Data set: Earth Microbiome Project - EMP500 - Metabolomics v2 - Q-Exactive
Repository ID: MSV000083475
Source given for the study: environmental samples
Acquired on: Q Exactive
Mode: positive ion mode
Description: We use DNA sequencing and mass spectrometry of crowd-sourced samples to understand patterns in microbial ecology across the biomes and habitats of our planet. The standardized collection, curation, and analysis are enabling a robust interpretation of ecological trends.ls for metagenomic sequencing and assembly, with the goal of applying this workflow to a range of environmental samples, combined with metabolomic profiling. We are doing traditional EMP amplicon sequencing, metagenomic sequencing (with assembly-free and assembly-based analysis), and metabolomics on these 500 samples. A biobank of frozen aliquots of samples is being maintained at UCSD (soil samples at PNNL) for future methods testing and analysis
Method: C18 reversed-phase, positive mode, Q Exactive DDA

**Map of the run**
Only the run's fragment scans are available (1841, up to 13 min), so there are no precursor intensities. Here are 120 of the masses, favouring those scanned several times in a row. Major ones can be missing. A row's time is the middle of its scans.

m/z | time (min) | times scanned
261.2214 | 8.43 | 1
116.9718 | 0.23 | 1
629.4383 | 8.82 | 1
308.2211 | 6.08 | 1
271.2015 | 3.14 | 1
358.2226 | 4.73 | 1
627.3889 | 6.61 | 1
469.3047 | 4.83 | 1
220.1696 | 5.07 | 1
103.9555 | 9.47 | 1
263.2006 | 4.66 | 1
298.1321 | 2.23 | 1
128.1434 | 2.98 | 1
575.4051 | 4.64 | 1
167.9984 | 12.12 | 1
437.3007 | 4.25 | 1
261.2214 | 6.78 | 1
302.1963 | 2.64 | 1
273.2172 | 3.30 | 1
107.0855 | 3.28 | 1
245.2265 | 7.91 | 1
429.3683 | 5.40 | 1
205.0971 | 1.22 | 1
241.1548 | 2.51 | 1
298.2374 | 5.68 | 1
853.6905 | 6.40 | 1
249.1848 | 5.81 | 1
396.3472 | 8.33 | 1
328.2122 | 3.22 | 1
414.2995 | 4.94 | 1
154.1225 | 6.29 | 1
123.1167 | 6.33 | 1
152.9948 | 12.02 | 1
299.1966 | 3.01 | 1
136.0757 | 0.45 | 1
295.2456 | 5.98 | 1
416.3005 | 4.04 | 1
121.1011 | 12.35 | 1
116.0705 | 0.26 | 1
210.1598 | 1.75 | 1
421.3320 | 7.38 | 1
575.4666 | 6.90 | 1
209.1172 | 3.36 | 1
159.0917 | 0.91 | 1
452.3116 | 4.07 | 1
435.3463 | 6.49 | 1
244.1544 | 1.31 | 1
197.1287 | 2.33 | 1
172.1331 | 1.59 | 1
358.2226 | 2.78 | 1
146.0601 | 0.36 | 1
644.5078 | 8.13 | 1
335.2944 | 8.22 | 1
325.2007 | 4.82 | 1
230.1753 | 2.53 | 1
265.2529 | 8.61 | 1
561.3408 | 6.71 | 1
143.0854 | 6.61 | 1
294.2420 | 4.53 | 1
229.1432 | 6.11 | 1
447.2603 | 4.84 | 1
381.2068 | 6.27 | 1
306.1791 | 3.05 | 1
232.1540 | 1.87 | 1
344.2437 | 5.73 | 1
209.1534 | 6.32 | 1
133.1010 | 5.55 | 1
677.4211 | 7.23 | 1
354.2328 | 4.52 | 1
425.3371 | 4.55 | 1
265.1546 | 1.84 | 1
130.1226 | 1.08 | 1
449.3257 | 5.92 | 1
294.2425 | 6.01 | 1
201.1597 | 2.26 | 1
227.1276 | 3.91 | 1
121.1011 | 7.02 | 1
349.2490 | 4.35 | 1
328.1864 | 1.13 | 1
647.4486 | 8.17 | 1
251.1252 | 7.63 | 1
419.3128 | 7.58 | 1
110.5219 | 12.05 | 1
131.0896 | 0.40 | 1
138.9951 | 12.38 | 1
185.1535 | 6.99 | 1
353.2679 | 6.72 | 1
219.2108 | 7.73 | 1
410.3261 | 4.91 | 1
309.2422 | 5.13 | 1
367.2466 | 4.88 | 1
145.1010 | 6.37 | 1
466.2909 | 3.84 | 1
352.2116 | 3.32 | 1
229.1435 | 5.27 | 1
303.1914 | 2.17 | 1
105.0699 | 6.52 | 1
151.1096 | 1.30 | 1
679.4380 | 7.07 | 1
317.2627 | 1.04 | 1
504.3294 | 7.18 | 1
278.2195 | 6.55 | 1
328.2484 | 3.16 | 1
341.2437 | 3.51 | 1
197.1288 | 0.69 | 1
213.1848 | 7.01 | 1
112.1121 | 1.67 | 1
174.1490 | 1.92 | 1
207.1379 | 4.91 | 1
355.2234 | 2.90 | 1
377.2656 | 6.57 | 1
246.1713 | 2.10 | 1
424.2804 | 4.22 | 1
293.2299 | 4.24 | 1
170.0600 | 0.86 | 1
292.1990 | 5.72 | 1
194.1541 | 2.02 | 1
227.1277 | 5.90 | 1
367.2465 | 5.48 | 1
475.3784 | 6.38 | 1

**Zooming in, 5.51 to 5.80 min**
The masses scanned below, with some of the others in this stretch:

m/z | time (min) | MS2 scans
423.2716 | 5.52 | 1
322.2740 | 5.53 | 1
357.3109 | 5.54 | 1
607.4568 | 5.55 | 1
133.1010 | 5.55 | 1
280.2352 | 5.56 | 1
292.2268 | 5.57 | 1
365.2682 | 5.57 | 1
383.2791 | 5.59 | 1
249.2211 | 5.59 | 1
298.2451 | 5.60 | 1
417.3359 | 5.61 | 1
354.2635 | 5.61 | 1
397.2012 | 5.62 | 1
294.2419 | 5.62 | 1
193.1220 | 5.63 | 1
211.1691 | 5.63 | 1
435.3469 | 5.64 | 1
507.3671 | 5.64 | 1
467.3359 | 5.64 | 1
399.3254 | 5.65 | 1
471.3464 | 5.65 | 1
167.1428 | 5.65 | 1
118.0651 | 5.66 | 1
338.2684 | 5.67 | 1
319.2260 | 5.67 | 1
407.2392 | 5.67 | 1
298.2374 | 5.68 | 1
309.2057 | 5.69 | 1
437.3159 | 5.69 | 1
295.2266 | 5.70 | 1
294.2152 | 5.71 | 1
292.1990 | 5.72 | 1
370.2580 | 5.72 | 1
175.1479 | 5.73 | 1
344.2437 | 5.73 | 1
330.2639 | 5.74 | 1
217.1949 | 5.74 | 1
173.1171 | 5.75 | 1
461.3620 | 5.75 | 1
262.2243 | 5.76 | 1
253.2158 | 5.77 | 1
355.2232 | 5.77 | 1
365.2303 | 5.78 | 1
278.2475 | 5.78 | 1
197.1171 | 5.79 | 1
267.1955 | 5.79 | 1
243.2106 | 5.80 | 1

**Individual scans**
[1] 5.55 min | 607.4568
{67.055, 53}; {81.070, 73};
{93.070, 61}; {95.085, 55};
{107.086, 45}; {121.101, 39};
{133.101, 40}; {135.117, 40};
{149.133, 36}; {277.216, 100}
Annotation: Small ions: 149.133 C11H17+, 135.117 C10H15+, 107.086 C8H11+, 95.085 C7H11+, 93.070 C7H9+, 81.070 C6H9+, 67.055 C5H7+.

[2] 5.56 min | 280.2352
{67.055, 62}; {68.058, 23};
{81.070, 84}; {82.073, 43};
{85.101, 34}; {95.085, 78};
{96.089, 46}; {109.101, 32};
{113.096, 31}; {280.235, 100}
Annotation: The ion is C18H31O2+. What was isolated is the M+1 isotope of that ion. Estimated probability 0.98.

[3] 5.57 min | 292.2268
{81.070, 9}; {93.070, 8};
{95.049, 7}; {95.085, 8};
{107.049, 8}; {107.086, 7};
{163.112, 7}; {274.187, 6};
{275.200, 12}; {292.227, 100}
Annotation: Best ion formula, uncertain: C18H30NO2+. Estimated probability 0.80.
Annotated peaks:
81.070 C6H9+
93.070 C7H9+
95.049 C6H7O+
95.085 C7H11+
107.049 C7H7O+
107.086 C8H11+
163.112 C11H15O+
275.200 C18H27O2+
292.227 precursor

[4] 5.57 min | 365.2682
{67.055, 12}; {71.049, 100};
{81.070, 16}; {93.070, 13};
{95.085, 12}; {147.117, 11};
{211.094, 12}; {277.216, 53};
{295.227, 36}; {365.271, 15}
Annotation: The ion is C22H37O4+. Estimated probability 0.98.
Annotated peaks:
67.055 C5H7+
71.049 C4H7O+
81.070 C6H9+
93.070 C7H9+
95.085 C7H11+
147.117 C11H15+
277.216 C18H29O2+
295.227 C18H31O3+
365.271 precursor

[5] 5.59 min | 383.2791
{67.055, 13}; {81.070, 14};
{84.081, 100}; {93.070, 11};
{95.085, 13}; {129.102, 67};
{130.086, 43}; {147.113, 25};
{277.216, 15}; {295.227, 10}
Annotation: Small ions: 147.113 C6H15N2O2+, 130.086 C6H12NO2+, 129.102 C6H13N2O+, 95.085 C7H11+, 93.070 C7H9+, 84.081 C5H10N+, 81.070 C6H9+, 67.055 C5H7+.

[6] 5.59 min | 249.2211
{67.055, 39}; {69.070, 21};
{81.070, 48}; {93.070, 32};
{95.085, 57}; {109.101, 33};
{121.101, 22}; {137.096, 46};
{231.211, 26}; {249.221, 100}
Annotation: The ion is C17H29O+. Estimated probability 1.00.
Annotated peaks:
67.055 C5H7+
69.070 C5H9+
81.070 C6H9+
93.070 C7H9+
95.085 C7H11+
109.101 C8H13+
137.096 C9H13O+
231.211 C17H27+
249.221 precursor

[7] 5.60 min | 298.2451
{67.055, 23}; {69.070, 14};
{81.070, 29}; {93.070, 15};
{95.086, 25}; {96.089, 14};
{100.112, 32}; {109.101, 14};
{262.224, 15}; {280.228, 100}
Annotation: Best ion formula, uncertain: C18H33O3+. What was isolated is the M+1 isotope of that ion. Estimated probability 0.88.

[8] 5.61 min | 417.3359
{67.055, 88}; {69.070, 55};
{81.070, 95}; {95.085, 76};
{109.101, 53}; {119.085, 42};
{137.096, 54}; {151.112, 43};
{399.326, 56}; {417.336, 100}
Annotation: The ion is C27H45O3+. Estimated probability 1.00.
Annotated peaks:
67.055 C5H7+
69.070 C5H9+
81.070 C6H9+
95.085 C7H11+
109.101 C8H13+
119.085 C9H11+
137.096 C9H13O+
151.112 C10H15O+
399.326 C27H43O2+
417.336 precursor

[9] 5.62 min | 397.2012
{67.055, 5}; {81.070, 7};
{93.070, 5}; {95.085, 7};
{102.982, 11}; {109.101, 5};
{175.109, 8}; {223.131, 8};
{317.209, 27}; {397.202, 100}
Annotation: Likely formula C19H34O5S ([M+Na]+, ion C19H34NaO5S+). Estimated probability 0.93.
Annotated peaks:
67.055 C5H7+
81.070 C6H9+
93.070 C7H9+
95.085 C7H11+
102.982 CH4NaO2S+
109.101 C8H13+
175.109 C10H16NaO+
223.131 C11H20NaO3+
317.209 C18H30NaO3+
397.202 precursor

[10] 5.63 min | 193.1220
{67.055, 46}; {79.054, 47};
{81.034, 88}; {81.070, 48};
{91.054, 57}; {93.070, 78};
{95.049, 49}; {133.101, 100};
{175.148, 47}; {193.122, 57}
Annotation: The ion is C12H17O2+. Estimated probability 1.00.
Annotated peaks:
67.055 C5H7+
79.054 C6H7+
81.034 C5H5O+
81.070 C6H9+
91.054 C7H7+
93.070 C7H9+
95.049 C6H7O+
193.122 precursor

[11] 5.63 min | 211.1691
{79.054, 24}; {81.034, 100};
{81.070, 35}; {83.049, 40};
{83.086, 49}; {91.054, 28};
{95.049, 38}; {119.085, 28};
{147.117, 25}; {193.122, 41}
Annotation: Likely formula C13H22O2 ([M+H]+, ion C13H23O2+). Estimated probability 0.80.
Annotated peaks:
79.054 C6H7+
81.034 C5H5O+
81.070 C6H9+
83.049 C5H7O+
83.086 C6H11+
91.054 C7H7+
95.049 C6H7O+
147.117 C11H15+

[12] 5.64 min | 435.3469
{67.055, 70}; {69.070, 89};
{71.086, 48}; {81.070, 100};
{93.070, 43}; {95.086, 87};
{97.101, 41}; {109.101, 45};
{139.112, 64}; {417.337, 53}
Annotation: The ion is C27H47O4+. Estimated probability 0.97.
Annotated peaks:
67.055 C5H7+
69.070 C5H9+
71.086 C5H11+
81.070 C6H9+
93.070 C7H9+
95.086 C7H11+
97.101 C7H13+
109.101 C8H13+
139.112 C9H15O+
417.337 C27H45O3+

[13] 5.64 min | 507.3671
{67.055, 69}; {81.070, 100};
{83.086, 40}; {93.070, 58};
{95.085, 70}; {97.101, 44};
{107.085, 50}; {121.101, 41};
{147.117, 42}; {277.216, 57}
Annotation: The ion is C30H51O6+. Estimated probability 1.00.
Annotated peaks:
67.055 C5H7+
81.070 C6H9+
83.086 C6H11+
93.070 C7H9+
95.085 C7H11+
97.101 C7H13+
107.085 C8H11+
147.117 C11H15+
277.216 C18H29O2+

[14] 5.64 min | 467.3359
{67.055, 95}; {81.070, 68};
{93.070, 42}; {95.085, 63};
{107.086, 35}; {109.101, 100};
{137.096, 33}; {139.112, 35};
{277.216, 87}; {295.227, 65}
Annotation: Formula C27H46O6 ([M+H]+), rings plus double bonds: 5. No structure assigned.
Annotated peaks:
67.055 C5H7+
81.070 C6H9+
93.070 C7H9+
95.085 C7H11+
107.086 C8H11+
109.101 C8H13+
137.096 C9H13O+
139.112 C9H15O+
277.216 C18H29O2+
295.227 C18H31O3+

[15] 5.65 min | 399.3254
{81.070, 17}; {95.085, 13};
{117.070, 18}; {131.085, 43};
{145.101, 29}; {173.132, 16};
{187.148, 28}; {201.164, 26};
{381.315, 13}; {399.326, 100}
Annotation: The ion is C27H43O2+. Estimated probability 0.98.
Annotated peaks:
81.070 C6H9+
95.085 C7H11+
117.070 C9H9+
131.085 C10H11+
145.101 C11H13+
173.132 C13H17+
187.148 C14H19+
201.164 C15H21+
381.315 C27H41O+
399.326 precursor

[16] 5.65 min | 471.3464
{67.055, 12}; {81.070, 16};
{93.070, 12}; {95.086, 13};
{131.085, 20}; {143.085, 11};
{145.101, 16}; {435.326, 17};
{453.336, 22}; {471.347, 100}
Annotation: The ion is C30H47O4+. Estimated probability 1.00.
Annotated peaks:
67.055 C5H7+
81.070 C6H9+
93.070 C7H9+
95.086 C7H11+
131.085 C10H11+
143.085 C11H11+
145.101 C11H13+
435.326 C30H43O2+
453.336 C30H45O3+
471.347 precursor

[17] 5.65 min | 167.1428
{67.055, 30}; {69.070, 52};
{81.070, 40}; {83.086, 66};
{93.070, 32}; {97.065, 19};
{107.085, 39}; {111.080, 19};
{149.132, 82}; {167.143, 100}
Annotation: Level 3: related to the [M+H-2H2O]+ ion of 12-Hydroxy lauric acid, O=C(O)CCCCCCCCCCCO, with -CH2 (-14.0157 Da). Ion formula C11H19O+.
Annotated peaks:
67.055 C5H7+
69.070 C5H9+
81.070 C6H9+
83.086 C6H11+
93.070 C7H9+
97.065 C6H9O+
107.085 C8H11+
111.080 C7H11O+
149.132 C11H17+
167.143 precursor

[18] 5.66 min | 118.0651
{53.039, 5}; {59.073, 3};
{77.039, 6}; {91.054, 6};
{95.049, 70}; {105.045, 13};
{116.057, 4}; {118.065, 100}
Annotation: Best ion formula, uncertain: C8H8N+.

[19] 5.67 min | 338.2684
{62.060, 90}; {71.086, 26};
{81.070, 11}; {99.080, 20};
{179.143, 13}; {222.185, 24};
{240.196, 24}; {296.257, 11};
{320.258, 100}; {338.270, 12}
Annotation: Probably NAE 18:3;O, C20H35NO3, as [M+H]+. Estimated probability 0.81.
Annotated peaks:
62.060 C2H8NO+
71.086 C5H11+
81.070 C6H9+
99.080 C6H11O+
179.143 C12H19O+
222.185 C14H24NO+
240.196 C14H26NO2+
320.258 C20H34NO2+
338.270 precursor

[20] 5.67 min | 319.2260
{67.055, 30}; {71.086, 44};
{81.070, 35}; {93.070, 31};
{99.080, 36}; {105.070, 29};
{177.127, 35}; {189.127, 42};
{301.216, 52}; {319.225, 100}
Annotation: The ion is C20H31O3+. Estimated probability 1.00.
Annotated peaks:
67.055 C5H7+
71.086 C5H11+
81.070 C6H9+
93.070 C7H9+
99.080 C6H11O+
105.070 C8H9+
177.127 C12H17O+
189.127 C13H17O+
301.216 C20H29O2+
319.225 precursor

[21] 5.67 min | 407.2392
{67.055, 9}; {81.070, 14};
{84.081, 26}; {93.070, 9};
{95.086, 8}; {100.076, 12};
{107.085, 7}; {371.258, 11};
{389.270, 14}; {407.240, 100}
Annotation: Small ions: 107.085 C8H11+, 100.076 C5H10NO+, 95.086 C7H11+, 93.070 C7H9+, 84.081 C5H10N+, 81.070 C6H9+, 67.055 C5H7+.

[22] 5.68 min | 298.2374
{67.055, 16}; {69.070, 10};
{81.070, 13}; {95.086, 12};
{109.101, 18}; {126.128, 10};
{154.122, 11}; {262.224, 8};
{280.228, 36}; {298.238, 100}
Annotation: Best ion formula, uncertain: C17H32NO3+. Estimated probability 0.80.
Annotated peaks:
67.055 C5H7+
69.070 C5H9+
81.070 C6H9+
95.086 C7H11+
109.101 C8H13+
126.128 C8H16N+
154.122 C9H16NO+
298.238 precursor

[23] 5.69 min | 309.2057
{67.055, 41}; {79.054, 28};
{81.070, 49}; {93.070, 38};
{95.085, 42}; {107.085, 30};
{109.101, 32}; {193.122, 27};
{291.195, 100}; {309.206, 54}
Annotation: Level 3: related to FA 18:3;O, with +O -H2 (+13.9793 Da). Ion C18H29O4+, neutral C18H28O4. Most simply CH2 oxidized to a carbonyl, position undetermined. Treat the relationship as a lead only.
Annotated peaks:
67.055 C5H7+
79.054 C6H7+
81.070 C6H9+
93.070 C7H9+
95.085 C7H11+
107.085 C8H11+
109.101 C8H13+
193.122 C12H17O2+
291.195 C18H27O3+
309.206 precursor

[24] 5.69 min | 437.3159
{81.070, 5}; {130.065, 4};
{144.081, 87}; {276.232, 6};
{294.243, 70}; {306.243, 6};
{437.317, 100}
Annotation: Likely formula C28H40N2O2 ([M+H]+, ion C28H41N2O2+). Estimated probability 0.95.
Annotated peaks:
81.070 C6H9+
130.065 C9H8N+
144.081 C10H10N+
276.232 C18H30NO+
294.243 C18H32NO2+
306.243 C19H32NO2+
437.317 precursor
Chance of each structure for C28H40N2O2 [M+H]+:
0.12 O=C(O)CCCCC=CCC=CCC=CCCCCCNCCc1c[nH]c2ccccc12 (in silico)
0.88 none of these

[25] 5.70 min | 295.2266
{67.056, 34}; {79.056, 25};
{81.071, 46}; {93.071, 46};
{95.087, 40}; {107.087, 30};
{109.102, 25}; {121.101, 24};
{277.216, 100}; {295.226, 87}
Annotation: The ion is C18H31O3+. A better scan would help confirm this.

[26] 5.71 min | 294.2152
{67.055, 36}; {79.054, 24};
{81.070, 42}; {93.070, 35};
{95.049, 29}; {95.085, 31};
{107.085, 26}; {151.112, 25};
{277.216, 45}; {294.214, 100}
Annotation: Best ion formula, uncertain: C18H29O3+. What was isolated is the M+1 isotope of that ion. Estimated probability 0.75.

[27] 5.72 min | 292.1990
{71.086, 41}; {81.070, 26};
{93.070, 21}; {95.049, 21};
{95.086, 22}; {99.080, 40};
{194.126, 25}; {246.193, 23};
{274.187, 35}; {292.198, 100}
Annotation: The ion is C18H27O3+. What was isolated is the M+1 isotope of that ion. Estimated probability 0.95.

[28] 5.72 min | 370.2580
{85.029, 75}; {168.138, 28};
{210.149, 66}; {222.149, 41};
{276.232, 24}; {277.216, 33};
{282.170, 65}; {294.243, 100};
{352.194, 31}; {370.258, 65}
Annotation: Lipid: CAR 13:2;O (C20H35NO5, [M+H]+). The places of the oxygens and of any double bond are not determined.
Annotated peaks:
85.029 C4H5O2+
168.138 C10H18NO+
210.149 C12H20NO2+
222.149 C13H20NO2+
276.232 C18H30NO+
277.216 C18H29O2+
282.170 C15H24NO4+
294.243 C18H32NO2+
370.258 precursor

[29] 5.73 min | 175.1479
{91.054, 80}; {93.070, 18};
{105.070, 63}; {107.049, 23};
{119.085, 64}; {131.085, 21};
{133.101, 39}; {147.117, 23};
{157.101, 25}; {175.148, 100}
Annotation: The ion is C13H19+. Estimated probability 0.99.
Annotated peaks:
91.054 C7H7+
93.070 C7H9+
105.070 C8H9+
119.085 C9H11+
131.085 C10H11+
147.117 C11H15+
175.148 precursor

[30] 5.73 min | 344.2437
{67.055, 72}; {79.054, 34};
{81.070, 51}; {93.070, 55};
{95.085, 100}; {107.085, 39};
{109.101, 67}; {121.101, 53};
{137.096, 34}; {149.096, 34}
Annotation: A weak lead: FA 18:3;O3, C18H30O5, [M+NH4]+. Estimated probability 0.56.
Annotated peaks:
67.055 C5H7+
79.054 C6H7+
81.070 C6H9+
93.070 C7H9+
95.085 C7H11+
107.085 C8H11+
109.101 C8H13+
137.096 C9H13O+
149.096 C10H13O+

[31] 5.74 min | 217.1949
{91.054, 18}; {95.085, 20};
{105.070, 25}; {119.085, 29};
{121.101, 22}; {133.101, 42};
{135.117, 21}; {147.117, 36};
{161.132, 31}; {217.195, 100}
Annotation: The ion is C16H25+. Estimated probability 1.00.
Annotated peaks:
91.054 C7H7+
95.085 C7H11+
105.070 C8H9+
119.085 C9H11+
135.117 C10H15+
147.117 C11H15+
161.132 C12H17+
217.195 precursor

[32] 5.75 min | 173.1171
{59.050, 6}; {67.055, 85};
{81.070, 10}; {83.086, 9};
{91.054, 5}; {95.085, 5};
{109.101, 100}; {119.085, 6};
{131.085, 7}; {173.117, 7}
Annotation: The ion is C9H17O3+. Estimated probability 1.00.
Annotated peaks:
59.050 C3H7O+
67.055 C5H7+
81.070 C6H9+
83.086 C6H11+
91.054 C7H7+
95.085 C7H11+
109.101 C8H13+
119.085 C9H11+
173.117 precursor

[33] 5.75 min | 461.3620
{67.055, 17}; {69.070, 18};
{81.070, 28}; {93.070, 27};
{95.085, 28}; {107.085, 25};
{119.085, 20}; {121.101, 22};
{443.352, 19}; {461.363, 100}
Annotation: The ion is C29H49O4+. Estimated probability 0.99.
Annotated peaks:
67.055 C5H7+
69.070 C5H9+
81.070 C6H9+
93.070 C7H9+
95.085 C7H11+
107.085 C8H11+
119.085 C9H11+
443.352 C29H47O3+
461.363 precursor

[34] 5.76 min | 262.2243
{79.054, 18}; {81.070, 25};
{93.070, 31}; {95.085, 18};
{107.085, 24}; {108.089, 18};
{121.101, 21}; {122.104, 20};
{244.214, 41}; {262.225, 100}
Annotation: Best ion formula, uncertain: C18H29O+. What was isolated is the M+1 isotope of that ion.

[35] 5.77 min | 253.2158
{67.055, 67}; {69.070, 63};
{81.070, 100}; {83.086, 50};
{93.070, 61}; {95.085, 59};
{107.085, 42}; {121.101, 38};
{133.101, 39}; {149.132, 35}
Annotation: A weak lead: FA 16:1;O, C16H30O3, [M+H-H2O]+. Estimated probability 0.65.
Annotated peaks:
67.055 C5H7+
69.070 C5H9+
81.070 C6H9+
83.086 C6H11+
93.070 C7H9+
95.085 C7H11+
107.085 C8H11+
149.132 C11H17+

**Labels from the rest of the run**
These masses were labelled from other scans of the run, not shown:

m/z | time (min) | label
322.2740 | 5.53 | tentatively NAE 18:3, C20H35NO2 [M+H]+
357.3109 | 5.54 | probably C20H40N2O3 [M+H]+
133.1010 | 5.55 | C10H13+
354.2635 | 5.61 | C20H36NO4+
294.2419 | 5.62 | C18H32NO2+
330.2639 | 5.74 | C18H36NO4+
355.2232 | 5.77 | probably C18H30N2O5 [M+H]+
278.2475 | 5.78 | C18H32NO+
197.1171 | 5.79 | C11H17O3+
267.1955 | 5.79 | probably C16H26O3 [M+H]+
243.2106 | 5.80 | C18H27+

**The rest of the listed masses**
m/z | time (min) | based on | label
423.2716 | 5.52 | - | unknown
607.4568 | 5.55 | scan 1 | unknown
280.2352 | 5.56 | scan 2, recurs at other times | perhaps an isotope peak of C18H31O2+ (perhaps background, or a peak's tail)
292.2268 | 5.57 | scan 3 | tentatively C18H30NO2+
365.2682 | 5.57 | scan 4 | C22H37O4+
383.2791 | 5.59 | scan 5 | unknown
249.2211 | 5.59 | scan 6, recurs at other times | C17H29O+ (perhaps background, or a peak's tail)
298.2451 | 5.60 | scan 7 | perhaps an isotope peak of C18H33O3+
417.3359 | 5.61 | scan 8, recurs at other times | C27H45O3+ (perhaps background, or a peak's tail)
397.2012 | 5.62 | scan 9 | probably C19H34O5S [M+Na]+
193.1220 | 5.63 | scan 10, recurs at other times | C12H17O2+ (perhaps background, or a peak's tail)
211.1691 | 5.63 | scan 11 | probably C13H22O2 [M+H]+
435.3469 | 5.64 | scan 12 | C27H47O4+
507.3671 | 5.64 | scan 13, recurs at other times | C30H51O6+ (perhaps background, or a peak's tail)
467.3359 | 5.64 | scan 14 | probably C27H46O6 [M+H]+
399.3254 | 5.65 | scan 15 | C27H43O2+
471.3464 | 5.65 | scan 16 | C30H47O4+
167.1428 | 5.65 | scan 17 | C11H19O+
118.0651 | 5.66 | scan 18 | tentatively C8H8N+
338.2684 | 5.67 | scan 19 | likely NAE 18:3;O, C20H35NO3 [M+H]+
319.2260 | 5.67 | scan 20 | C20H31O3+
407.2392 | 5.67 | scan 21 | unknown
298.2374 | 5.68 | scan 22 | tentatively C17H32NO3+
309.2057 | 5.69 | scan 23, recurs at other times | C18H29O4+ (perhaps background, or a peak's tail)
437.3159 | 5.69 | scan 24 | probably C28H40N2O2 [M+H]+
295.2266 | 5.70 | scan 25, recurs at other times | probably C18H31O3+ (perhaps background, or a peak's tail)
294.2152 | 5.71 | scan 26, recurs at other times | perhaps an isotope peak of C18H29O3+ (perhaps background, or a peak's tail)
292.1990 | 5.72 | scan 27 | perhaps an isotope peak of C18H27O3+
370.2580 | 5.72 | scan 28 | CAR 13:2;O, C20H35NO5 [M+H]+
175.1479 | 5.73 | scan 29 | C13H19+
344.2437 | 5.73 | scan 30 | tentatively FA 18:3;O3, C18H30O5 [M+NH4]+
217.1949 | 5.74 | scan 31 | C16H25+
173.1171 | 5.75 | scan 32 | C9H17O3+
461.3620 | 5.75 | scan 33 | C29H49O4+
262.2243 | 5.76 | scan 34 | perhaps an isotope peak of C18H29O+
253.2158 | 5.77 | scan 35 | tentatively FA 16:1;O, C16H30O3 [M+H-H2O]+
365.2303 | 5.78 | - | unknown